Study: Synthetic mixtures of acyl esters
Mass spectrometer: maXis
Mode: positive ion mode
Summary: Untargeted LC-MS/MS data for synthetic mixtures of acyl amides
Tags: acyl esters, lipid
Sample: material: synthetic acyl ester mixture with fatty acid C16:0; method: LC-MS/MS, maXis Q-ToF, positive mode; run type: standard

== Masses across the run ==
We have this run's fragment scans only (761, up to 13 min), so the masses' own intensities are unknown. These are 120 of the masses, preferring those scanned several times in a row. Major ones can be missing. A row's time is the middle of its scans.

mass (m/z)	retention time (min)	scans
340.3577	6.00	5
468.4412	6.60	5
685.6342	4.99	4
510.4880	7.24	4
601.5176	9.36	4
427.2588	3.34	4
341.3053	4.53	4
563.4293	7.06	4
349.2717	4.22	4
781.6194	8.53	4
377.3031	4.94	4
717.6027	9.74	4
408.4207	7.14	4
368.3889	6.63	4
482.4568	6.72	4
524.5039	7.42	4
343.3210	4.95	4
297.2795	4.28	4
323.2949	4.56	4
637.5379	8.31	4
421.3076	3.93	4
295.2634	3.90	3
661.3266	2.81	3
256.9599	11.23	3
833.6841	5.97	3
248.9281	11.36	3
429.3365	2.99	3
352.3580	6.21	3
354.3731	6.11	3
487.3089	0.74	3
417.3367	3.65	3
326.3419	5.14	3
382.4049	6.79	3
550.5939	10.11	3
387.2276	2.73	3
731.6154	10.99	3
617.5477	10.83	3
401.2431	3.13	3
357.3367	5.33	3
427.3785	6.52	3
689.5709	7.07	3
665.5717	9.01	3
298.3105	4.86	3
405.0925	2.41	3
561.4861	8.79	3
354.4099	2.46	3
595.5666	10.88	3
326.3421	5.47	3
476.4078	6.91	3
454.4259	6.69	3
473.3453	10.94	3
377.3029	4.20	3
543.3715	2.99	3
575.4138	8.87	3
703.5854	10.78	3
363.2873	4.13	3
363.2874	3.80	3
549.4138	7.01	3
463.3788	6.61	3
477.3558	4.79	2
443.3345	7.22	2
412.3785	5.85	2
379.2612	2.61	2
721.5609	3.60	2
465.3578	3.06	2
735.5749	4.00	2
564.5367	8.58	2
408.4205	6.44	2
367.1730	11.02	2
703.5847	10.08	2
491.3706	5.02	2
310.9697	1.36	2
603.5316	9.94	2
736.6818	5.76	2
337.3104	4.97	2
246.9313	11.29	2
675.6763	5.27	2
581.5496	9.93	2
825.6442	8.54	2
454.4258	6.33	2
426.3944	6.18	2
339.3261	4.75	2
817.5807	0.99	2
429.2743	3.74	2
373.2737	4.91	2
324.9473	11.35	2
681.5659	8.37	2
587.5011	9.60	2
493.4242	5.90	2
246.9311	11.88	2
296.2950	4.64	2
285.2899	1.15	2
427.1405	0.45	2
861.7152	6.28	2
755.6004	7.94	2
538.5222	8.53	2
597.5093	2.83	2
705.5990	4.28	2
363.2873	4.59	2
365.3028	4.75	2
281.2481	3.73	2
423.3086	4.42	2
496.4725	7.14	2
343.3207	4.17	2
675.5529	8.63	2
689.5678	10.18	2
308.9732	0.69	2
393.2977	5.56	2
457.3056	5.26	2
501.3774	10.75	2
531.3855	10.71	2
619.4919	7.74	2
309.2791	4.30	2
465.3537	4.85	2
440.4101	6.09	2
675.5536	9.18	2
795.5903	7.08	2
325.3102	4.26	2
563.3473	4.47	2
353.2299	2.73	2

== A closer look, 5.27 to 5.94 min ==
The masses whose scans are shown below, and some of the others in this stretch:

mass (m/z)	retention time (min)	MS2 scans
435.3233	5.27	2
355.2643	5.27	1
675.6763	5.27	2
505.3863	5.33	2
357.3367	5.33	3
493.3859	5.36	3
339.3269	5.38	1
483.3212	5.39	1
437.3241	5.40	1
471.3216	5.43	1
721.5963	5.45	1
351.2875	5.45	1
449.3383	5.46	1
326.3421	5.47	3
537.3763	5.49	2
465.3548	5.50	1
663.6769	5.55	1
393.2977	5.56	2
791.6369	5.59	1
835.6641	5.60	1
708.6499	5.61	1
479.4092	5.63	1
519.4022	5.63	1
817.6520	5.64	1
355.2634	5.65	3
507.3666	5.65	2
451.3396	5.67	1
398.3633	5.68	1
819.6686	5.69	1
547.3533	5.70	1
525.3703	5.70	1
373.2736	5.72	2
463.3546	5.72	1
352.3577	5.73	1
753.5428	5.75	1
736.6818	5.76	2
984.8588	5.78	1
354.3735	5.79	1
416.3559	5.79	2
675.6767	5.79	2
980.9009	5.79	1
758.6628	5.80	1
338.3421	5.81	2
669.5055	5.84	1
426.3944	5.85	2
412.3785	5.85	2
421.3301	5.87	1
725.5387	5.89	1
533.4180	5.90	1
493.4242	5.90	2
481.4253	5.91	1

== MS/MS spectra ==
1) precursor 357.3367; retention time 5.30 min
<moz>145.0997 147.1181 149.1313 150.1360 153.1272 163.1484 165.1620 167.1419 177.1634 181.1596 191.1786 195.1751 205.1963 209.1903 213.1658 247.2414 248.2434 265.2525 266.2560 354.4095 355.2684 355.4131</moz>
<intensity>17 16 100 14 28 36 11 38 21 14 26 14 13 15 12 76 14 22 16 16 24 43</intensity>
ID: Best ion formula, uncertain: C22H45O3+. Another ion of the same compound would help confirm this.

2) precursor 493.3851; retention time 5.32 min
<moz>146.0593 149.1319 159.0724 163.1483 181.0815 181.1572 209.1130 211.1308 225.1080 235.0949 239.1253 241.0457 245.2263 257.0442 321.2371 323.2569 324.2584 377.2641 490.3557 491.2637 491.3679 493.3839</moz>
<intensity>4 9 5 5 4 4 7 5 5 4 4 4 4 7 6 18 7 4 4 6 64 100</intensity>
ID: Fragments with one fitting formula: 163.1483 C12H19+, 149.1319 C11H17+. Tentative formulas, best first: C25H53N2O7+, score 0.13.

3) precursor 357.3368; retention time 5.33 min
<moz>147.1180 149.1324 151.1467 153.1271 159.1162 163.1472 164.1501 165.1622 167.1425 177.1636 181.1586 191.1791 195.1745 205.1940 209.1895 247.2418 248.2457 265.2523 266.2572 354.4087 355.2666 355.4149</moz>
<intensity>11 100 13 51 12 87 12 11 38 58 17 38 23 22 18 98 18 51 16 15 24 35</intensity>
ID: Likely formula C22H44O3 ([M+H]+, ion C22H45O3+). (p = 0.98). Class: Fatty Acyls.
Annotated peaks: 149.1324 C11H17+; 153.1271 C10H17O+; 163.1472 C12H19+; 167.1425 C11H19O+; 177.1636 C13H21+; 181.1586 C12H21O+; 191.1791 C14H23+; 195.1745 C13H23O+

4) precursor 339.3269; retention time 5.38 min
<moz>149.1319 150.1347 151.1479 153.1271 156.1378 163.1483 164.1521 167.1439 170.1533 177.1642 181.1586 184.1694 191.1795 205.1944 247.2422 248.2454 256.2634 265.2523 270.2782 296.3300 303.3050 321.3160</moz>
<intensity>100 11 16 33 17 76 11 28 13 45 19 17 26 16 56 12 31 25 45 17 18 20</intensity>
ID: Likely formula C22H42O2 ([M+H]+, ion C22H43O2+). (p = 0.92). Class: Fatty Acyls.
Annotated peaks: 149.1319 C11H17+; 151.1479 C11H19+; 153.1271 C10H17O+; 163.1483 C12H19+; 177.1642 C13H21+; 181.1586 C12H21O+; 265.2523 C18H33O+ (loss of C4H10O); 303.3050 C22H39+ (loss of 2 H2O)

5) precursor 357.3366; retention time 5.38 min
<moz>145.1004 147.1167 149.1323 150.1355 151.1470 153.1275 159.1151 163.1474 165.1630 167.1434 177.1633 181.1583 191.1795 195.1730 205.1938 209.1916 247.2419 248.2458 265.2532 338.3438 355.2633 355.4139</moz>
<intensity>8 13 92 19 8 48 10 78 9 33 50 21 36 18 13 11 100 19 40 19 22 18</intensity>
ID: Likely formula C22H44O3 ([M+H]+, ion C22H45O3+). (p = 0.98). Class: Fatty Acyls.
Annotated peaks: 147.1167 C11H15+; 149.1323 C11H17+; 151.1470 C11H19+; 153.1275 C10H17O+; 163.1474 C12H19+; 165.1630 C12H21+; 167.1434 C11H19O+; 177.1633 C13H21+; 181.1583 C12H21O+; 191.1795 C14H23+

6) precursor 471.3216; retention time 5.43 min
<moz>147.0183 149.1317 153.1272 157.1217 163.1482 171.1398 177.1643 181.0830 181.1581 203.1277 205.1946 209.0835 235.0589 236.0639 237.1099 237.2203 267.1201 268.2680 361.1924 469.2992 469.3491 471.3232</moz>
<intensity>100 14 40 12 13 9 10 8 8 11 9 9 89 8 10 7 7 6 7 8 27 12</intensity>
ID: Fragments with one fitting formula: 163.1482 C12H19+, 157.1217 C9H17O2+, 153.1272 C10H17O+.

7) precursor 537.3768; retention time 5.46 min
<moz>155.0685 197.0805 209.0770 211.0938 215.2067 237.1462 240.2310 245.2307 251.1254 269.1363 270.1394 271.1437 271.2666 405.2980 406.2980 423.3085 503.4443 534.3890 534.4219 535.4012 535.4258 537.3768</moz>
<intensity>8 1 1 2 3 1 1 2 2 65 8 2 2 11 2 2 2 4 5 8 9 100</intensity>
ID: Best ion formula, uncertain: C29H54NaO7+. (p = 0.81).
Annotated peaks: 155.0685 C6H12NaO3+; 269.1363 C12H22NaO5+; 405.2980 C23H42NaO4+; 537.3768 C29H54NaO7+ precursor

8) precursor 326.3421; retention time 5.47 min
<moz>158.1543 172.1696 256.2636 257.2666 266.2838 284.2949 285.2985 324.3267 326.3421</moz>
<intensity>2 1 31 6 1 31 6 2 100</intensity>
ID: [M+H]+ of C21H43NO; probably amylamine-C16:0, CCCCCCCCCCCCCCCC(=O)NCCCCC or a near isomer. (p = 0.79).
Annotated peaks: 158.1543 C9H20NO+; 256.2636 C16H34NO+ (loss of C5H10); 284.2949 C18H38NO+ (loss of C3H6); 326.3421 C21H44NO+ precursor

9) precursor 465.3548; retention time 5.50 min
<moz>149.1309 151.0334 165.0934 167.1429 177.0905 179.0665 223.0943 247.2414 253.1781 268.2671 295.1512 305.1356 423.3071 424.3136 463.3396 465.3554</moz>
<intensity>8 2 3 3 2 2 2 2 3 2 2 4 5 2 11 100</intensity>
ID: Mass differences fit C3H6 to 423.3071. Fragments with one fitting formula: 167.1429 C11H19O+.

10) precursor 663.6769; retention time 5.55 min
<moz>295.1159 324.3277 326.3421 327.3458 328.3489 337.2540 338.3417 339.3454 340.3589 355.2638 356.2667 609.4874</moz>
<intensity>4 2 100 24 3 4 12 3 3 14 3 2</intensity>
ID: Tentative formulas, best first: C43H87N2O2+, score 0.52. Top candidate: [M+H]+ of C43H86N2O2. Under C43H87N2O2+: assigned ions: 338.3417 C22H44NO+, 326.3421 C21H44NO+.

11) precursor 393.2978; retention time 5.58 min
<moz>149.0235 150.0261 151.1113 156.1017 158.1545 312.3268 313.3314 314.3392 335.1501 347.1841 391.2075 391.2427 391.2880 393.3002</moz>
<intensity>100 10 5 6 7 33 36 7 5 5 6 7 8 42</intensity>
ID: Composition C22H42NaO4+; not identified further. This scan alone may not settle the call.

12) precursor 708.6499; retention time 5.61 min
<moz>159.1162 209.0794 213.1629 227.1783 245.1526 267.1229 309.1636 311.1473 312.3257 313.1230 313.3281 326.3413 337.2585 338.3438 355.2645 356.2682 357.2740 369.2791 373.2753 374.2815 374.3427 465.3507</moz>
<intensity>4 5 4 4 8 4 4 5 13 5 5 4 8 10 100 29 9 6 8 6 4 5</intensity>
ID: Best ion formula, uncertain: C44H86NO5+.

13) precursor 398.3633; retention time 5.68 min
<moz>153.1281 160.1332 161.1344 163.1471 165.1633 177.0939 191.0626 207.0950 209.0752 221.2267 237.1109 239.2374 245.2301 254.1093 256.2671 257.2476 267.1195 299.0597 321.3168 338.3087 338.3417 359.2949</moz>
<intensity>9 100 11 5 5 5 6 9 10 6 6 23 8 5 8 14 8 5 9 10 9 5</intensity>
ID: Composition C24H48NO3+; not identified further. (p = 0.99).
Annotated peaks: 153.1281 C10H17O+; 160.1332 C8H18NO2+; 163.1471 C12H19+; 165.1633 C12H21+; 221.2267 C16H29+; 239.2374 C16H31O+; 257.2476 C16H33O2+; 338.3417 C22H44NO+ (loss of C2H4O2)

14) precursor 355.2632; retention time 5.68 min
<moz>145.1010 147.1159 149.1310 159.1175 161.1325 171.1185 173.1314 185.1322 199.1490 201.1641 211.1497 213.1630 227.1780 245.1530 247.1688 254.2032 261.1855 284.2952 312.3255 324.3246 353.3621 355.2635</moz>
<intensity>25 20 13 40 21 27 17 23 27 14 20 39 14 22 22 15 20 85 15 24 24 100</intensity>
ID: Likely formula C24H38O4 ([M+H-2H2O]+, ion C24H35O2+).

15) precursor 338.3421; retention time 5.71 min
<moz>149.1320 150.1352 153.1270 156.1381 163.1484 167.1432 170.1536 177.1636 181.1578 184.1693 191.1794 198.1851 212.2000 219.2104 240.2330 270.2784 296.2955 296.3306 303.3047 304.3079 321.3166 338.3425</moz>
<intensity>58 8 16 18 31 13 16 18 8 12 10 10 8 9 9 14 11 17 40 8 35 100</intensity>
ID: Tentatively the lipid FA 22:1 amide (C22H43NO, [M+H]+). (p = 0.70).
Annotated peaks: 149.1320 C11H17+; 153.1270 C10H17O+; 156.1381 C9H18NO+; 163.1484 C12H19+; 167.1432 C11H19O+; 170.1536 C10H20NO+; 177.1636 C13H21+; 181.1578 C12H21O+; 184.1693 C11H22NO+; 198.1851 C12H24NO+; 212.2000 C13H26NO+; 270.2784 C17H36NO+ (loss of C5H8); 296.3306 C20H42N+ (loss of C2H2O); 303.3047 C22H39+ (loss of H2O + NH3); 338.3425 C22H44NO+ precursor

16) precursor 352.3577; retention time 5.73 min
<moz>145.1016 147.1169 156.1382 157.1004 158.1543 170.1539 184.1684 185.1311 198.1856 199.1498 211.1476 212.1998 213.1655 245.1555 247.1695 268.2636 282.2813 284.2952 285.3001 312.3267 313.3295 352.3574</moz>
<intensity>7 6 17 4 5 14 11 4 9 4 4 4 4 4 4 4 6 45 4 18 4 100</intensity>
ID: Likely formula C23H45NO ([M+H]+, ion C23H46NO+). (p = 0.71).
Annotated peaks: 147.1169 C11H15+; 156.1382 C9H18NO+; 158.1543 C9H20NO+; 170.1539 C10H20NO+; 184.1684 C11H22NO+; 198.1856 C12H24NO+; 212.1998 C13H26NO+; 268.2636 C17H34NO+ (loss of C6H12); 284.2952 C18H38NO+ (loss of C5H8); 312.3267 C20H42NO+ (loss of C3H4); 352.3574 C23H46NO+ precursor

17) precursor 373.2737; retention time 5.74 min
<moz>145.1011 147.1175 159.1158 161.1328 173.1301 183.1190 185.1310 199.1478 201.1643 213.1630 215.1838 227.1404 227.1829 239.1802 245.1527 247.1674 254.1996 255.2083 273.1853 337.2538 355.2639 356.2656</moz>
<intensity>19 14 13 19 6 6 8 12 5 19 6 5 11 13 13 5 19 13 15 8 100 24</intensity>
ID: Appears at about the same time as scan 14, and the two masses fit one molecule, C24H38O4, as [M+H-2H2O]+ there and [M+H-H2O]+ here. The ion is then C24H37O3+.
Annotated peaks: 145.1011 C11H13+; 147.1175 C11H15+; 159.1158 C12H15+; 161.1328 C12H17+; 199.1478 C15H19+; 201.1643 C15H21+; 213.1630 C16H21+; 245.1527 C16H21O2+; 273.1853 C18H25O2+; 355.2639 C24H35O2+ (loss of H2O)

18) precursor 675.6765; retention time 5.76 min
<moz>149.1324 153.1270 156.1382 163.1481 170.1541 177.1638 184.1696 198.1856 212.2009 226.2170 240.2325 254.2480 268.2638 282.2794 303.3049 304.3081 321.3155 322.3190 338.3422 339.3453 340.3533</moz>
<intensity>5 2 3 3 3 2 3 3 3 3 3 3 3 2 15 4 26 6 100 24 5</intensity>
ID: Comes out with scan 15, and together they fit one molecule, C22H43NO, as [M+H]+ there and [2M+H]+ here. So this ion is probably C44H87N2O2+.
Annotated peaks: 149.1324 C11H17+; 303.3049 C22H39+; 321.3155 C22H41O+; 338.3422 C22H44NO+

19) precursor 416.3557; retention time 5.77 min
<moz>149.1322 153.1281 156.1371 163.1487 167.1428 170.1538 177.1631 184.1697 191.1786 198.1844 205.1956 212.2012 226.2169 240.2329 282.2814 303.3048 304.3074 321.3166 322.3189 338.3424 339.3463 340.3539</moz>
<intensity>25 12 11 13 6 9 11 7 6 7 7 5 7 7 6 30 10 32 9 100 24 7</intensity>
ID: Fragments with one fitting formula: 170.1538 C10H20NO+, 167.1428 C11H19O+, 149.1322 C11H17+.

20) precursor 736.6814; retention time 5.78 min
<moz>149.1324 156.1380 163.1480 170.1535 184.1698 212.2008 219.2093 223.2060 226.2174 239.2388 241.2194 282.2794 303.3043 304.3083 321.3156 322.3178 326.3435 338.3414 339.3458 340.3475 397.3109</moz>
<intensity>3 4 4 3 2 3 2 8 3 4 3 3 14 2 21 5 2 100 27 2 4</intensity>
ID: Best ion formula, uncertain: C46H90NO5+. (p = 0.51).
Possible structures for C46H89NO5 [M+H]+ (probability): 2-(9-docosanoyloxydocosanoylamino)acetic acid, CCCCCCCCCCCCCCCCCCCCCC(=O)OC(CCCCCCCCCCCCC)CCCCCCCC(=O)NCC(=O)O 0.10; other 0.90
Annotated peaks: 223.2060 C15H27O+; 303.3043 C22H39+; 321.3156 C22H41O+; 338.3414 C22H44NO+; 397.3109 C27H41O2+

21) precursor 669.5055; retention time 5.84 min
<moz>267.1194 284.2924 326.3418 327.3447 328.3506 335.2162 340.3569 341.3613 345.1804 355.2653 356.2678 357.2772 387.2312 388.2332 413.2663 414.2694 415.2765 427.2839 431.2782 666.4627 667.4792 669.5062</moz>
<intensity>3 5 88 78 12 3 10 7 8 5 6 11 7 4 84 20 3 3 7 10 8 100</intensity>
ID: Best ion formula, uncertain: C40H70NaO6+. Another ion of the same compound would help confirm this. Much of the strong signal is not assigned to this ion.

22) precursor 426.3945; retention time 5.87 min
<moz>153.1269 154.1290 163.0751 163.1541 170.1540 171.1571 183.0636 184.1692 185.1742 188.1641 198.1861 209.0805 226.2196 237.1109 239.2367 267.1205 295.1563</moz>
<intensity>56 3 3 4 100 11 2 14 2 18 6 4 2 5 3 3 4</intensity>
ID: Tentatively [(3R)-1-amino-1-oxotetradecan-3-yl] dodecanoate, CCCCCCCCCCCC(=O)OC(CCCCCCCCCCC)CC(N)=O or a related isomer (C26H51NO3, [M+H]+). (p = 0.50). Class: Fatty Acyls.
Annotated peaks: 153.1269 C10H17O+; 170.1540 C10H20NO+; 184.1692 C11H22NO+; 188.1641 C10H22NO2+

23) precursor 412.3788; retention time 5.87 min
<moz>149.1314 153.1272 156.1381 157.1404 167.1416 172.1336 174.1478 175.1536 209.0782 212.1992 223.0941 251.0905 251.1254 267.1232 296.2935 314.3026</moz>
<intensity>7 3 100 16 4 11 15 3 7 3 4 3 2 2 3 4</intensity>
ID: Likely formula C25H49NO3 ([M+H]+, ion C25H50NO3+). (p = 0.92). Class: Fatty Acyls. This scan alone may not settle the call.
Possible structures for C25H49NO3 [M+H]+ (probability): 12-(tridecanoylamino)dodecanoic acid, CCCCCCCCCCCCC(=O)NCCCCCCCCCCCC(=O)O 0.25; CCCCCCCCCCCCC(=O)OC(CCCCCCCCC)CC(N)=O (in silico) 0.07; other 0.68
Annotated peaks: 149.1314 C11H17+; 156.1381 C9H18NO+; 172.1336 C9H18NO2+; 174.1478 C9H20NO2+

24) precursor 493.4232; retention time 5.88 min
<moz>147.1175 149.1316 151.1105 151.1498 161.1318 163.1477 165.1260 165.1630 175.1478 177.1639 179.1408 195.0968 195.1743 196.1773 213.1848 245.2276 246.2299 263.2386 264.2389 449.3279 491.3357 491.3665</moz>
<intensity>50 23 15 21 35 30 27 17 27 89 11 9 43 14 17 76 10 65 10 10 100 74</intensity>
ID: Fragments with one fitting formula: 163.1477 C12H19+, 161.1318 C12H17+.

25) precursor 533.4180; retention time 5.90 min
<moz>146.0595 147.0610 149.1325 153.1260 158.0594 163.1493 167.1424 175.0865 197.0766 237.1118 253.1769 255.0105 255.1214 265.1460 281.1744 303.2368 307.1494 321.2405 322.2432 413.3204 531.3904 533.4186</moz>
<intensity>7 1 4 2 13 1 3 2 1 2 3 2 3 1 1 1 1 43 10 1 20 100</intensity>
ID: Fragments with one fitting formula: 158.0594 C10H8NO+, 149.1325 C11H17+, 146.0595 C9H8NO+.

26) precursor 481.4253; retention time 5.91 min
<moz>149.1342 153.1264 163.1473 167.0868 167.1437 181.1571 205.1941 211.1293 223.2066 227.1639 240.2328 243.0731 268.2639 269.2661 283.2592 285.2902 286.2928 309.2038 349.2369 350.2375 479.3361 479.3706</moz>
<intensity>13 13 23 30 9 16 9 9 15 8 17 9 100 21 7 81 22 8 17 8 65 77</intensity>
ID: Composition C30H57O4+; not identified further. This scan alone may not settle the call. Much of the strong signal is not assigned to this ion.

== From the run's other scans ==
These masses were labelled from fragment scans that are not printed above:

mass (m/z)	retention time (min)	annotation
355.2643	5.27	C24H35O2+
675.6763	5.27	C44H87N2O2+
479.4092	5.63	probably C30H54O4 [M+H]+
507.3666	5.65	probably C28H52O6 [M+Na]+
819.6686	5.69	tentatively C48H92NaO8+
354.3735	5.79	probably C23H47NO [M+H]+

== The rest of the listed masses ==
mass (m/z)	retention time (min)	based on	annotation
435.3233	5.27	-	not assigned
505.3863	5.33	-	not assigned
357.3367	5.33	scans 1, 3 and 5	probably C22H44O3 [M+H]+
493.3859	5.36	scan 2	not assigned
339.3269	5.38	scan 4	probably C22H42O2 [M+H]+
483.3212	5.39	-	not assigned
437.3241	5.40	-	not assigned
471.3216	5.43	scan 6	not assigned
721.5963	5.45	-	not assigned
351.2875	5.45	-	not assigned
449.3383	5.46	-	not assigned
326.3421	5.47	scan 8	likely amylamine-C16:0 or an isomer, C21H43NO [M+H]+, usually a lab contaminant
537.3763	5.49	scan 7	tentatively C29H54NaO7+
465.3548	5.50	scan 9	not assigned
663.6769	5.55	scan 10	not assigned
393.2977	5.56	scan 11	probably C22H42NaO4+
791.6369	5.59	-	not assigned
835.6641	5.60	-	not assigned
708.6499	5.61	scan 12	tentatively C44H86NO5+
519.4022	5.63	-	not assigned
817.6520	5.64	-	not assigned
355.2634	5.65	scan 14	probably C24H38O4 [M+H-2H2O]+
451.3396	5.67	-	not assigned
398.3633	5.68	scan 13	C24H48NO3+
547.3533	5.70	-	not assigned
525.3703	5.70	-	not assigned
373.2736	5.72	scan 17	C24H37O3+
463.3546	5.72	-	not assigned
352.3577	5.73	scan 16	probably C23H45NO [M+H]+
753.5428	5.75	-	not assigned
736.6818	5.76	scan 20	tentatively C46H90NO5+
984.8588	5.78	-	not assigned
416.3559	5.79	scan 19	not assigned
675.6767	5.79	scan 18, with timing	probably [2M+H]+ of the molecule that gives 338.3421 (tentatively FA 22:1 amide), usually a lab contaminant
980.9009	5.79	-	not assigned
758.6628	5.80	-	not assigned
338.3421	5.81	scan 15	tentatively FA 22:1 amide, C22H43NO [M+H]+, usually a lab contaminant
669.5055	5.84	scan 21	tentatively C40H70NaO6+ (the spectrum may be mixed)
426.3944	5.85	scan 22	tentatively [(3R)-1-amino-1-oxotetradecan-3-yl] dodecanoate or an isomer, C26H51NO3 [M+H]+
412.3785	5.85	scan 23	probably C25H49NO3 [M+H]+
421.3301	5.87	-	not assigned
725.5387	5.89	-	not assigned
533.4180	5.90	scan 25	not assigned
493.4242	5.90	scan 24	not assigned
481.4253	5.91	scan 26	probably C30H57O4+ (the spectrum may be mixed)

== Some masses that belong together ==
- At 5.81 min, 2 masses probably come from one molecule, tentatively FA 22:1 amide (C22H43NO), usually a lab contaminant: 338.3421 [M+H]+ and 675.6767 [2M+H]+.